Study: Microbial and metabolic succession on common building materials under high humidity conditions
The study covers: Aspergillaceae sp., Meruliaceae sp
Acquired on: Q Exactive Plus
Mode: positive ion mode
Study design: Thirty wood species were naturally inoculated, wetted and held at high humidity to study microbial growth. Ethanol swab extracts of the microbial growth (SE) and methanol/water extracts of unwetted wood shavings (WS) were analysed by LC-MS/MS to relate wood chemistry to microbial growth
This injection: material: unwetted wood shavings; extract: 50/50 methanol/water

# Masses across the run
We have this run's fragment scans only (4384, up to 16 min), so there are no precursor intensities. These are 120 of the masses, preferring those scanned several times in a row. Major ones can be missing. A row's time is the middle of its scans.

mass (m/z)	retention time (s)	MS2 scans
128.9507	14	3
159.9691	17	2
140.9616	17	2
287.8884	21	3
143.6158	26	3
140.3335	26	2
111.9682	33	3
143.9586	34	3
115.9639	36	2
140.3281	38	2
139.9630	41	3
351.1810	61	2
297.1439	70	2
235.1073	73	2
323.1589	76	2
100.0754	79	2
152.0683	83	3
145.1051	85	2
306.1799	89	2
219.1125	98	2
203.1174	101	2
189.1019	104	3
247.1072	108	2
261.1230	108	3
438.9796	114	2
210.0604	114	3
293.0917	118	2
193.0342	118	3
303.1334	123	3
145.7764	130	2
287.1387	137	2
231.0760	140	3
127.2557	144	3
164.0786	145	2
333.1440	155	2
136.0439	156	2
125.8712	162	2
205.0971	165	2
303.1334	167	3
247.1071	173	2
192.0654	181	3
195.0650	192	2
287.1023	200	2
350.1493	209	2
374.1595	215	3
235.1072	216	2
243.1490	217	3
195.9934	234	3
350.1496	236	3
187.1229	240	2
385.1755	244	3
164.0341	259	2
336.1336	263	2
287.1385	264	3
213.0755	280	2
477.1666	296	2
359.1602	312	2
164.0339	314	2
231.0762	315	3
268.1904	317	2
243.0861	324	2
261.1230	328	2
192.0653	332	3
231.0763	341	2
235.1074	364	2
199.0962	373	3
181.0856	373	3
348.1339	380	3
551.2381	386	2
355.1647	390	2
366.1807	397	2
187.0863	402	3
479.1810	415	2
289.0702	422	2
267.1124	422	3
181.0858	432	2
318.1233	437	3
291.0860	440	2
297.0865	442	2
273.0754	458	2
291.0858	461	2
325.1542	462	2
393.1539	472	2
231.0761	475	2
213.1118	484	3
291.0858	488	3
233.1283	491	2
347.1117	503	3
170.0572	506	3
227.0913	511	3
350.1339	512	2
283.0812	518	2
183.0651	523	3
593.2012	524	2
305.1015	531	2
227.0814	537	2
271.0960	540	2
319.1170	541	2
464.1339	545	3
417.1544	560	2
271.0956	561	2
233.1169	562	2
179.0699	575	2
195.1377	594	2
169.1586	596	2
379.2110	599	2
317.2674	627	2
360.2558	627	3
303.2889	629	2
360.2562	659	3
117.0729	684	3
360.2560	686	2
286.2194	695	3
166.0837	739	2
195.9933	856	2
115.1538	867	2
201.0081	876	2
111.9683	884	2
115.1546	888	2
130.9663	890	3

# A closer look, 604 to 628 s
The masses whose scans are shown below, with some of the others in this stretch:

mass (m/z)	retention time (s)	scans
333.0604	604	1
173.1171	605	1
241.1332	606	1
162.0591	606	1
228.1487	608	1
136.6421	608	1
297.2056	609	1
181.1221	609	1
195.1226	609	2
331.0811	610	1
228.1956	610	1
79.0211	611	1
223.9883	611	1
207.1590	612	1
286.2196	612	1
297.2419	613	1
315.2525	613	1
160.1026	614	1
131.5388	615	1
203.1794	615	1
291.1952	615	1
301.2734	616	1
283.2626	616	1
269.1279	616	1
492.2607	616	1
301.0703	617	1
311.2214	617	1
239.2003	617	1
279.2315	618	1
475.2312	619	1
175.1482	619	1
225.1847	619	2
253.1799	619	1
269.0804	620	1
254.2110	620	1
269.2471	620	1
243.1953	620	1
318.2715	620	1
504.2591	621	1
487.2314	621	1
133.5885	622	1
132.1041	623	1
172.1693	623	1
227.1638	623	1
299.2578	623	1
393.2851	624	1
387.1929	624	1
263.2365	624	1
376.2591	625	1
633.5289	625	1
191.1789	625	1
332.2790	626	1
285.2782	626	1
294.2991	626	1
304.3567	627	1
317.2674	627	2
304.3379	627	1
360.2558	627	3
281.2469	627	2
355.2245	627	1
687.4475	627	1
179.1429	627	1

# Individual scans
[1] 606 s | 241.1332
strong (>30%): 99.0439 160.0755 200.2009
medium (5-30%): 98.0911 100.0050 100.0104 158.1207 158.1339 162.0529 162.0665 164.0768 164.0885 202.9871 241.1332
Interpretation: Ion formula probably C15H17N2O+. Much of the strong signal is not assigned to this ion.

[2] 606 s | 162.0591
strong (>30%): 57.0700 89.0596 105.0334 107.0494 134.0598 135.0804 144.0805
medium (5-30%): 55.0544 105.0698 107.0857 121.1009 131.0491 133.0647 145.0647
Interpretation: Fragments with one fitting formula: 89.0596 C4H9O2+, 57.0700 C4H9+, 55.0544 C4H7+. Commonly read as 89.0596 (polyethylene glycol unit), though other structures fit.

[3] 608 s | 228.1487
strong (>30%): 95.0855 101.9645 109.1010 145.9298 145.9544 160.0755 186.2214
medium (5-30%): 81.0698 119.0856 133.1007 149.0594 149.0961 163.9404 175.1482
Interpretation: Ion formula probably C14H18N3+. Much of the strong signal is not assigned to this ion.

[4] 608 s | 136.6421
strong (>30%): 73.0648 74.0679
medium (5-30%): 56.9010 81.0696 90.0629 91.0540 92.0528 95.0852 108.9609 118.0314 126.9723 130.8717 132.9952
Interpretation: No confident match or formula.

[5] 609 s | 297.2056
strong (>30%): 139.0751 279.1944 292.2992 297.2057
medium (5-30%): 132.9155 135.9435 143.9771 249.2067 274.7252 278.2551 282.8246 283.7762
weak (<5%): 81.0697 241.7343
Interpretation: Ion formula probably C17H29O4+.

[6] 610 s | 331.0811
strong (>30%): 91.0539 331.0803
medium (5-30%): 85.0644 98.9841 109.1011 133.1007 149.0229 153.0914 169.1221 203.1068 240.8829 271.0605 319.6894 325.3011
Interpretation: Ion formula C17H15O7+; adduct and structure open. This scan alone may not settle the call.

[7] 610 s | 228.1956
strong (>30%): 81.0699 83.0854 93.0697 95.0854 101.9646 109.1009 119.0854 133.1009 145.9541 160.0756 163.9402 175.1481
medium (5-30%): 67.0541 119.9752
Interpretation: Precursor ion composition C13H26NO2+; no structure assigned.
Fragment ions:
- 67.0541 = C5H7+
- 81.0699 = C6H9+
- 83.0854 = C6H11+
- 93.0697 = C7H9+
- 95.0854 = C7H11+
- 109.1009 = C8H13+
- 119.0854 = C9H11+
- 133.1009 = C10H13+
- 175.1481 = C13H19+ loss of 2 H2O + NH3

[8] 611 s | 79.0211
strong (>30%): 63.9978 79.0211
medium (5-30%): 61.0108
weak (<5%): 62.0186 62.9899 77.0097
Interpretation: Dimethyl sulfoxide, C[S+](C)[O-]; C2H6OS, [M+H]+. No standard was run.
Fragment ions:
- 61.0108 = C2H5S+ loss of H2O
- 79.0211 = C2H7OS+ precursor
Structure candidates for C2H6OS [M+H]+, most likely first:
- 90% Dimethyl sulfoxide, C[S+](C)[O-]
- 10% not listed

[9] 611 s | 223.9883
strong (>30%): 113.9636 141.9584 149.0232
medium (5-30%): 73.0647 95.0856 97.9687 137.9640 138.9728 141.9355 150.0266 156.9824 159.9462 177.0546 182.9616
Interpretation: Reads as inorganic or metal-containing ion.

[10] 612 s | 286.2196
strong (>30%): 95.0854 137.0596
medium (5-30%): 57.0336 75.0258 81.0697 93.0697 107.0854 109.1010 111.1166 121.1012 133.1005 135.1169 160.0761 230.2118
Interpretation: Fragments with one fitting formula: 111.1166 C8H15+, 109.1010 C8H13+, 95.0854 C7H11+, 81.0697 C6H9+, 57.0336 C3H5O+.

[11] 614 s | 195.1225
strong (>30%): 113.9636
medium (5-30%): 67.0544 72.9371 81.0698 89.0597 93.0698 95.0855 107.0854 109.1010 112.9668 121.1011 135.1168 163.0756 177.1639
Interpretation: Ion formula probably C8H19O5+. Much of the strong signal is not assigned to this ion.

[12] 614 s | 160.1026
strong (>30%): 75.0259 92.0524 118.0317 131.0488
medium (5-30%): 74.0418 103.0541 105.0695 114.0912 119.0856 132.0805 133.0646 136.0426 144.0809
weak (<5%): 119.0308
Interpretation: Not annotated.

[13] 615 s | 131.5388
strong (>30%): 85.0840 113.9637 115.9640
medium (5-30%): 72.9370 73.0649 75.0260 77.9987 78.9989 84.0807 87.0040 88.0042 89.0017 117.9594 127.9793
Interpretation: Not annotated.

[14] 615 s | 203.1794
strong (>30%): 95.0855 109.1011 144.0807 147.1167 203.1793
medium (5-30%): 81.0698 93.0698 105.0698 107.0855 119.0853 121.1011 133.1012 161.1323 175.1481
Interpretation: Ion formula C15H23+; adduct and structure open.
Fragment ions:
- 81.0698 = C6H9+
- 93.0698 = C7H9+
- 95.0855 = C7H11+
- 105.0698 = C8H9+ loss of C7H14
- 107.0855 = C8H11+ loss of C7H12
- 109.1011 = C8H13+ loss of C7H10
- 119.0853 = C9H11+ loss of C6H12
- 121.1011 = C9H13+ loss of C6H10
- 133.1012 = C10H13+ loss of C5H10
- 147.1167 = C11H15+ loss of C4H8
- 161.1323 = C12H17+ loss of C3H6
- 175.1481 = C13H19+ loss of C2H4
- 203.1793 = C15H23+ precursor

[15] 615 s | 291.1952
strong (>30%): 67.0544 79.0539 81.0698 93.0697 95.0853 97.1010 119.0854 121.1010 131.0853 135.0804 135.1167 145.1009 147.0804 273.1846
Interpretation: Ion formula C18H27O3+; adduct and structure open.
Fragment ions:
- 67.0544 = C5H7+
- 79.0539 = C6H7+
- 81.0698 = C6H9+
- 93.0697 = C7H9+
- 95.0853 = C7H11+
- 97.1010 = C7H13+
- 119.0854 = C9H11+
- 121.1010 = C9H13+
- 131.0853 = C10H11+
- 135.0804 = C9H11O+
- 135.1167 = C10H15+
- 145.1009 = C11H13+
- 147.0804 = C10H11O+
- 273.1846 = C18H25O2+ loss of H2O

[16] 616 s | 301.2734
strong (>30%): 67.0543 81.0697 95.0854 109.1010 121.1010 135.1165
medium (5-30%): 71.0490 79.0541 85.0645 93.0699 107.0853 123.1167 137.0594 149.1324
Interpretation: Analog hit: FA 18:2;O | [M+H]+ | delta +4.0313 | +H4. That gives C18H36O3 ([M+H]+). Suggests four more hydrogens. The formula is firmer than the structure.
Fragment ions:
- 67.0543 = C5H7+
- 71.0490 = C4H7O+
- 79.0541 = C6H7+
- 81.0697 = C6H9+
- 85.0645 = C5H9O+
- 93.0699 = C7H9+
- 95.0854 = C7H11+
- 107.0853 = C8H11+
- 109.1010 = C8H13+
- 121.1010 = C9H13+
- 123.1167 = C9H15+
- 135.1165 = C10H15+
- 149.1324 = C11H17+

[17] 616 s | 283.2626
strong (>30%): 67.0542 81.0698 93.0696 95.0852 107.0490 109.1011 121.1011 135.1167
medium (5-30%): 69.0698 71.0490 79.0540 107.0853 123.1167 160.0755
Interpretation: Elutes with scan 16, and the two masses fit one molecule, C18H36O3, as [M+H]+ there and [M+H-H2O]+ here. That would make the ion C18H35O2+.
Fragment ions:
- 67.0542 = C5H7+
- 69.0698 = C5H9+
- 71.0490 = C4H7O+
- 79.0540 = C6H7+
- 81.0698 = C6H9+
- 93.0696 = C7H9+
- 95.0852 = C7H11+
- 107.0853 = C8H11+
- 109.1011 = C8H13+
- 121.1011 = C9H13+
- 123.1167 = C9H15+
- 135.1167 = C10H15+

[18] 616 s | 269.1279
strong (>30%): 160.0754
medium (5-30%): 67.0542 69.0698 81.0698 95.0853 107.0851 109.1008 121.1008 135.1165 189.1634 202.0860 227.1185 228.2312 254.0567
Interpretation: Ion C16H17N2O2+, likely [M+H]+ of C16H16N2O2; structure open. Class: Indoles and derivatives.
Fragment ions:
- 67.0542 = C5H7+
- 69.0698 = C5H9+
- 81.0698 = C6H9+
- 95.0853 = C7H11+
- 107.0851 = C8H11+
- 109.1008 = C8H13+
- 121.1008 = C9H13+
- 160.0754 = C10H10NO+
- 202.0860 = C12H12NO2+ loss of C4H5N
- 227.1185 = C14H15N2O+ loss of C2H2O

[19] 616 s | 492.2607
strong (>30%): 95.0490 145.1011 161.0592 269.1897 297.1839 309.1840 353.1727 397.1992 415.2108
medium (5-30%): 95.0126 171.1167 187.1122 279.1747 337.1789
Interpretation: Fragments with one fitting formula: 171.1167 C13H15+, 145.1011 C11H13+, 95.0490 C6H7O+, 95.0126 C5H3O2+.

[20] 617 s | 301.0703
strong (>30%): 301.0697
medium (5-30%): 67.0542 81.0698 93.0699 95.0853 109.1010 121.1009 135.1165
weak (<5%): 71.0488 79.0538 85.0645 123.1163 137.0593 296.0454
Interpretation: Ion formula probably C16H13O6+.

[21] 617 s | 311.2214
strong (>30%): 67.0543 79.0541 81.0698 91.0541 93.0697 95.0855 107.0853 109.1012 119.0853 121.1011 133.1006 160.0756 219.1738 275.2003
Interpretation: Ion formula C18H31O4+; adduct and structure open.
Fragment ions:
- 67.0543 = C5H7+
- 79.0541 = C6H7+
- 81.0698 = C6H9+
- 91.0541 = C7H7+
- 93.0697 = C7H9+
- 95.0855 = C7H11+
- 107.0853 = C8H11+
- 109.1012 = C8H13+
- 119.0853 = C9H11+
- 121.1011 = C9H13+
- 133.1006 = C10H13+
- 219.1738 = C15H23O+ loss of C3H8O3
- 275.2003 = C18H27O2+ loss of 2 H2O

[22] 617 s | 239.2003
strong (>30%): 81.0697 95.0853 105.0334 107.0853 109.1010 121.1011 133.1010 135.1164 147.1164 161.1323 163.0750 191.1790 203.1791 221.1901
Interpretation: Ion C15H27O2+, likely [M+H]+ of C15H26O2; structure open.
Fragment ions:
- 81.0697 = C6H9+
- 95.0853 = C7H11+
- 107.0853 = C8H11+
- 109.1010 = C8H13+
- 121.1011 = C9H13+
- 135.1164 = C10H15+
- 161.1323 = C12H17+
- 191.1790 = C14H23+ loss of CH4O2
- 203.1791 = C15H23+ loss of 2 H2O
- 221.1901 = C15H25O+ loss of H2O

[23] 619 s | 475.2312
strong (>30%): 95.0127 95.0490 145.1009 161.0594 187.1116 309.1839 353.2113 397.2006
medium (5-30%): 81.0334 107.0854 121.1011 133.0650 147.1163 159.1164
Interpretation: Ion C26H35O8+, likely [M+H]+ of C26H34O8; structure open.
Fragment ions:
- 81.0334 = C5H5O+
- 95.0127 = C5H3O2+
- 95.0490 = C6H7O+
- 107.0854 = C8H11+
- 121.1011 = C9H13+
- 133.0650 = C9H9O+
- 145.1009 = C11H13+
- 147.1163 = C11H15+
- 159.1164 = C12H15+
- 161.0594 = C10H9O2+
- 187.1116 = C13H15O+
- 309.1839 = C21H25O2+
- 353.2113 = C23H29O3+
- 397.2006 = C24H29O5+ loss of C2H6O3

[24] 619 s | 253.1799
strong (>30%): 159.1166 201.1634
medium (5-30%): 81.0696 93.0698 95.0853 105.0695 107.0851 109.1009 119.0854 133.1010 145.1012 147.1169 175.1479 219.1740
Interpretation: Ion formula C15H25O3+; adduct and structure open.
Fragment ions:
- 81.0696 = C6H9+
- 93.0698 = C7H9+
- 95.0853 = C7H11+
- 105.0695 = C8H9+
- 107.0851 = C8H11+
- 109.1009 = C8H13+
- 119.0854 = C9H11+
- 133.1010 = C10H13+
- 147.1169 = C11H15+
- 159.1166 = C12H15+
- 175.1479 = C13H19+ loss of C2H6O3

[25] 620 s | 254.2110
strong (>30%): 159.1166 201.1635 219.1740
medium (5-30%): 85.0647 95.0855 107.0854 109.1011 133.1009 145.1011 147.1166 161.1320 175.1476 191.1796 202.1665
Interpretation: Ion C15H28NO2+, likely [M+NH4]+ of C15H24O2; structure open.
Fragment ions:
- 85.0647 = C5H9O+
- 95.0855 = C7H11+
- 107.0854 = C8H11+
- 109.1011 = C8H13+
- 133.1009 = C10H13+
- 159.1166 = C12H15+
- 161.1320 = C12H17+
- 175.1476 = C13H19+
- 191.1796 = C14H23+ loss of CH5NO2
- 201.1635 = C15H21+ loss of 2 H2O + NH3
- 219.1740 = C15H23O+ loss of H2O + NH3

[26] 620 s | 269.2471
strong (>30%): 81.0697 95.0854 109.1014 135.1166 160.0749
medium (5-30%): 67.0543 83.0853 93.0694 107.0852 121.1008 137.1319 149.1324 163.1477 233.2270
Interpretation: Ion formula C17H33O2+; adduct and structure open.
Fragment ions:
- 67.0543 = C5H7+
- 81.0697 = C6H9+
- 83.0853 = C6H11+
- 93.0694 = C7H9+
- 95.0854 = C7H11+
- 107.0852 = C8H11+
- 109.1014 = C8H13+
- 121.1008 = C9H13+
- 135.1166 = C10H15+
- 137.1319 = C10H17+
- 233.2270 = C17H29+ loss of 2 H2O

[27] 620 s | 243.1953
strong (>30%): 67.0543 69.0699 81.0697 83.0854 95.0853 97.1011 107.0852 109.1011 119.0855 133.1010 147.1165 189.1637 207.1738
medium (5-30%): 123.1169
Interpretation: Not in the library, but it fragments like 12-Hydroxy lauric acid (O=C(O)CCCCCCCCCCCO) offset by +26.0157 = +C2H2. So [M+H]+ of C14H26O3. The formula is firmer than the structure.
Fragment ions:
- 67.0543 = C5H7+
- 69.0699 = C5H9+
- 81.0697 = C6H9+
- 83.0854 = C6H11+
- 95.0853 = C7H11+
- 97.1011 = C7H13+
- 107.0852 = C8H11+
- 109.1011 = C8H13+
- 119.0855 = C9H11+
- 123.1169 = C9H15+
- 133.1010 = C10H13+
- 147.1165 = C11H15+
- 189.1637 = C14H21+ loss of 3 H2O
- 207.1738 = C14H23O+ loss of 2 H2O

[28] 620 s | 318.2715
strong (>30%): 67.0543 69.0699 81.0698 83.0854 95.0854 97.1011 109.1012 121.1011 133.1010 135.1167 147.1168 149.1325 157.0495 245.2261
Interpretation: Fragments with one fitting formula: 109.1012 C8H13+, 97.1011 C7H13+, 95.0854 C7H11+, 83.0854 C6H11+, 81.0698 C6H9+, 69.0699 C5H9+, 67.0543 C5H7+.

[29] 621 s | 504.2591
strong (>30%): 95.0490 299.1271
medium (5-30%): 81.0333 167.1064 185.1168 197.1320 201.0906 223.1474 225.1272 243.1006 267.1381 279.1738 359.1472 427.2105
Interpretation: Ion C27H38NO8+, likely [M+NH4]+ of C27H34O8; structure open.
Fragment ions:
- 81.0333 = C5H5O+
- 95.0490 = C6H7O+
- 167.1064 = C10H15O2+
- 185.1168 = C10H17O3+
- 197.1320 = C15H17+
- 201.0906 = C13H13O2+
- 223.1474 = C17H19+
- 225.1272 = C16H17O+
- 243.1006 = C15H15O3+
- 267.1381 = C18H19O2+
- 279.1738 = C20H23O+
- 299.1271 = C18H19O4+
- 359.1472 = C20H23O6+
- 427.2105 = C25H31O6+ loss of C2H7NO2

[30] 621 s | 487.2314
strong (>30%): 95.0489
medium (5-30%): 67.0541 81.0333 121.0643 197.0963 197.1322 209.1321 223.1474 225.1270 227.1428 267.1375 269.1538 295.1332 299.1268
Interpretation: Elutes with scan 29, and the two masses fit one molecule, C27H34O8, as [M+NH4]+ there and [M+H]+ here. [M+H]+ of C27H34O8; probably 6-hydroxyangolensic acid methyl ester, C=C1C2CCC3(C)C(c4ccoc4)OC(=O)CC13OC1CC(=O)C(C)(C)C(C(O)C(=O)OC)C12C or a near isomer.
Fragment ions:
- 67.0541 = C5H7+
- 81.0333 = C5H5O+
- 95.0489 = C6H7O+
- 121.0643 = C8H9O+
- 197.0963 = C14H13O+
- 197.1322 = C15H17+
- 209.1321 = C16H17+
- 223.1474 = C17H19+
- 225.1270 = C16H17O+
- 227.1428 = C16H19O+
- 267.1375 = C18H19O2+
- 269.1538 = C18H21O2+
- 295.1332 = C19H19O3+
- 299.1268 = C18H19O4+
Structure candidates for C27H34O8 [M+H]+, most likely first:
- 32% 6-hydroxyangolensic acid methyl ester, C=C1C2CCC3(C)C(c4ccoc4)OC(=O)CC13OC1CC(=O)C(C)(C)C(C(O)C(=O)OC)C12C
- 7% C=C1C2C(O)CC3(C)C(c4ccoc4)OC(=O)CC13OC1CC(=O)C(C)(C)C(CC(=O)OC)C12C
- 5% Xyloccensin K, COC(=O)CC1C(C)(C)C2OC34CC2C(=O)C1(C)C3CCC1(C)C(c2ccoc2)OC(=O)CC14O
- 5% C=C1C2CCC3(C)C(c4ccco4)OC(=O)CC13OC1CC(=O)C(C)(C)C(C(O)C(=O)OC)C12C
- 3% Methyl Ivorensate, C=C1C2CCC3(C)C(c4ccoc4)OC(=O)CC13OC1CC(=O)OC(C)(C)C(CC(=O)OC)C12C
- 48% not listed

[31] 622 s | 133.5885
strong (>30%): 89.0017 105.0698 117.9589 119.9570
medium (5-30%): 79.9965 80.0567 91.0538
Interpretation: No annotation.

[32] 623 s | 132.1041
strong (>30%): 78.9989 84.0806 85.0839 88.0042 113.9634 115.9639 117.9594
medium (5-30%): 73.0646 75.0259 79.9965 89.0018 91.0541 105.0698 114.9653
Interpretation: No confident match or formula.

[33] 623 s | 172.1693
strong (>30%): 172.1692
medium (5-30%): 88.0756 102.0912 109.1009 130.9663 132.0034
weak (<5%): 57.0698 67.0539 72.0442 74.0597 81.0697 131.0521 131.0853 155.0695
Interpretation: Ion C10H22NO+, likely [M+H]+ of C10H21NO; structure open.
Fragment ions:
- 57.0698 = C4H9+
- 67.0539 = C5H7+
- 72.0442 = C3H6NO+
- 74.0597 = C3H8NO+ loss of C7H14
- 81.0697 = C6H9+
- 88.0756 = C4H10NO+ loss of C6H12
- 102.0912 = C5H12NO+ loss of C5H10
- 109.1009 = C8H13+
- 172.1692 = C10H22NO+ precursor
Structure candidates for C10H21NO [M+H]+, most likely first:
- 23% Decanamide, CCCCCCCCCC(N)=O
- 77% not listed

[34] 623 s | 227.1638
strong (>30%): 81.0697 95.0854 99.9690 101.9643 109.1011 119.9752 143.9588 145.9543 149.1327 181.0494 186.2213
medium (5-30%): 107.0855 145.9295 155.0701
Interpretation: Ion C13H23O3+, likely [M+H]+ of C13H22O3; structure open.

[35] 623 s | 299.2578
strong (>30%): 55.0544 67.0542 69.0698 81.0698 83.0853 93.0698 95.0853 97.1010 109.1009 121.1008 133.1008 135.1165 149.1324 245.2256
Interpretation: Ion formula C18H35O3+; adduct and structure open.
Fragment ions:
- 55.0544 = C4H7+
- 67.0542 = C5H7+
- 69.0698 = C5H9+
- 81.0698 = C6H9+
- 83.0853 = C6H11+
- 93.0698 = C7H9+
- 95.0853 = C7H11+
- 97.1010 = C7H13+
- 109.1009 = C8H13+
- 121.1008 = C9H13+
- 133.1008 = C10H13+
- 135.1165 = C10H15+
- 149.1324 = C11H17+
- 245.2256 = C18H29+ loss of 3 H2O

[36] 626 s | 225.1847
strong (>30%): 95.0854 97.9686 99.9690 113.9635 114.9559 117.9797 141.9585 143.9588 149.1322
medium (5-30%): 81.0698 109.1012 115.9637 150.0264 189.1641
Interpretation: Ion formula C14H25O2+; adduct and structure open. This ion alone may not settle the call. Much of the strong signal is not assigned to this ion.

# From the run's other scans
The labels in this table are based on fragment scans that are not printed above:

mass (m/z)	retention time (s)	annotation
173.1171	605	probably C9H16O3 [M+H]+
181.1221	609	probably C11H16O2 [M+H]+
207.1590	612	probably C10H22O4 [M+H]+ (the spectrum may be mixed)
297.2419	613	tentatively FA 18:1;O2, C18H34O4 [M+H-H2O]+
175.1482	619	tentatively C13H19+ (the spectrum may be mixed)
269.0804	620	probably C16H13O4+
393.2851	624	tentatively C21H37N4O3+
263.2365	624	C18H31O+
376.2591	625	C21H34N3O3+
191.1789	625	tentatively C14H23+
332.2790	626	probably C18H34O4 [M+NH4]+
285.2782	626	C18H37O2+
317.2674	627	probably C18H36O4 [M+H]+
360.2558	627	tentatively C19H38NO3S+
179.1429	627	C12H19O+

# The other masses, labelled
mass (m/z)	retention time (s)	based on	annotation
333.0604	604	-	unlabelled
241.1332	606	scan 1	tentatively C15H17N2O+ (the spectrum may be mixed)
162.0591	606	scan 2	unlabelled
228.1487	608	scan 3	tentatively C14H18N3+ (the spectrum may be mixed)
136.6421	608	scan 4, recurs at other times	unlabelled (perhaps background, or a peak's tail)
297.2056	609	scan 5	tentatively C17H29O4+
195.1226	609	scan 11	tentatively C8H19O5+ (the spectrum may be mixed)
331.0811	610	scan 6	probably C17H15O7+
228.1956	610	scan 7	C13H26NO2+
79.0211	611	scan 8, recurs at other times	Dimethyl sulfoxide, C2H6OS [M+H]+, usually a lab contaminant (perhaps background, or a peak's tail)
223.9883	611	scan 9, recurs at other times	probably an inorganic or metal-containing ion (perhaps background, or a peak's tail)
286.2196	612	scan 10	unlabelled
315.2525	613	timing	probably [M+H]+ of the molecule that gives 297.2419 (tentatively FA 18:1;O2)
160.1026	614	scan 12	unlabelled
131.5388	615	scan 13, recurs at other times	unlabelled (perhaps background, or a peak's tail)
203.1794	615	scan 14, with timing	probably [M+H-2H2O]+ of the molecule that gives 239.2003 (C15H26O2)
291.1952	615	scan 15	C18H27O3+
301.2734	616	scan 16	probably C18H36O3 [M+H]+
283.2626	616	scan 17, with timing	probably [M+H-H2O]+ of the molecule that gives 301.2734 (C18H36O3)
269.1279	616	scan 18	probably C16H16N2O2 [M+H]+
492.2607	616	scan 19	unlabelled
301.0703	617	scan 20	tentatively C16H13O6+
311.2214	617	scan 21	C18H31O4+
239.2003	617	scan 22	probably C15H26O2 [M+H]+
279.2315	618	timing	probably [M+H-2H2O]+ of the molecule that gives 297.2419 (tentatively FA 18:1;O2)
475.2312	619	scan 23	probably C26H34O8 [M+H]+
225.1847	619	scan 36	probably C14H25O2+ (the spectrum may be mixed)
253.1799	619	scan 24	C15H25O3+
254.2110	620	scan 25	probably C15H24O2 [M+NH4]+
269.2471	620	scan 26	C17H33O2+
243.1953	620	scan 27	probably C14H26O3 [M+H]+
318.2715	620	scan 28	unlabelled
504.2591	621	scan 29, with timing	probably [M+NH4]+ of the molecule that gives 487.2314 (likely 6-hydroxyangolensic acid methyl ester or an isomer)
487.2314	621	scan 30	likely 6-hydroxyangolensic acid methyl ester or an isomer, C27H34O8 [M+H]+
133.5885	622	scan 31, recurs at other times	unlabelled (perhaps background, or a peak's tail)
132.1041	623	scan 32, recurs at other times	unlabelled (perhaps background, or a peak's tail)
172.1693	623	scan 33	probably C10H21NO [M+H]+
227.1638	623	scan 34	probably C13H22O3 [M+H]+
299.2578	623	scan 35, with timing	probably [M+H-H2O]+ of the molecule that gives 317.2674 (C18H36O4)
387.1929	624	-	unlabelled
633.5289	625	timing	probably [2M+H]+ of the molecule that gives 317.2674 (C18H36O4)
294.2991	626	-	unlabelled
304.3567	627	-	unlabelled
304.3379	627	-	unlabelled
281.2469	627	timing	probably [M+H-2H2O]+ of the molecule that gives 317.2674 (C18H36O4)
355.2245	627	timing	probably [M+K]+ of the molecule that gives 317.2674 (C18H36O4)
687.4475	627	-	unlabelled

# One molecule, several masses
- At 613 s, 3 masses probably come from one molecule, tentatively FA 18:1;O2 (C18H34O4): 297.2419 [M+H-H2O]+, 315.2525 [M+H]+ and 279.2315 [M+H-2H2O]+.
- At 616 s, 2 masses probably come from one molecule, C18H36O3: 301.2734 [M+H]+ and 283.2626 [M+H-H2O]+.
- At 617 s, 2 masses probably come from one molecule, C15H26O2: 239.2003 [M+H]+ and 203.1794 [M+H-2H2O]+.
- At 621 s, 2 masses probably come from one molecule, likely 6-hydroxyangolensic acid methyl ester or an isomer (C27H34O8): 487.2314 [M+H]+ and 504.2591 [M+NH4]+.
- At 627 s, 5 masses probably come from one molecule, C18H36O4: 317.2674 [M+H]+, 355.2245 [M+K]+, 299.2578 [M+H-H2O]+, 281.2469 [M+H-2H2O]+ and 633.5289 [2M+H]+.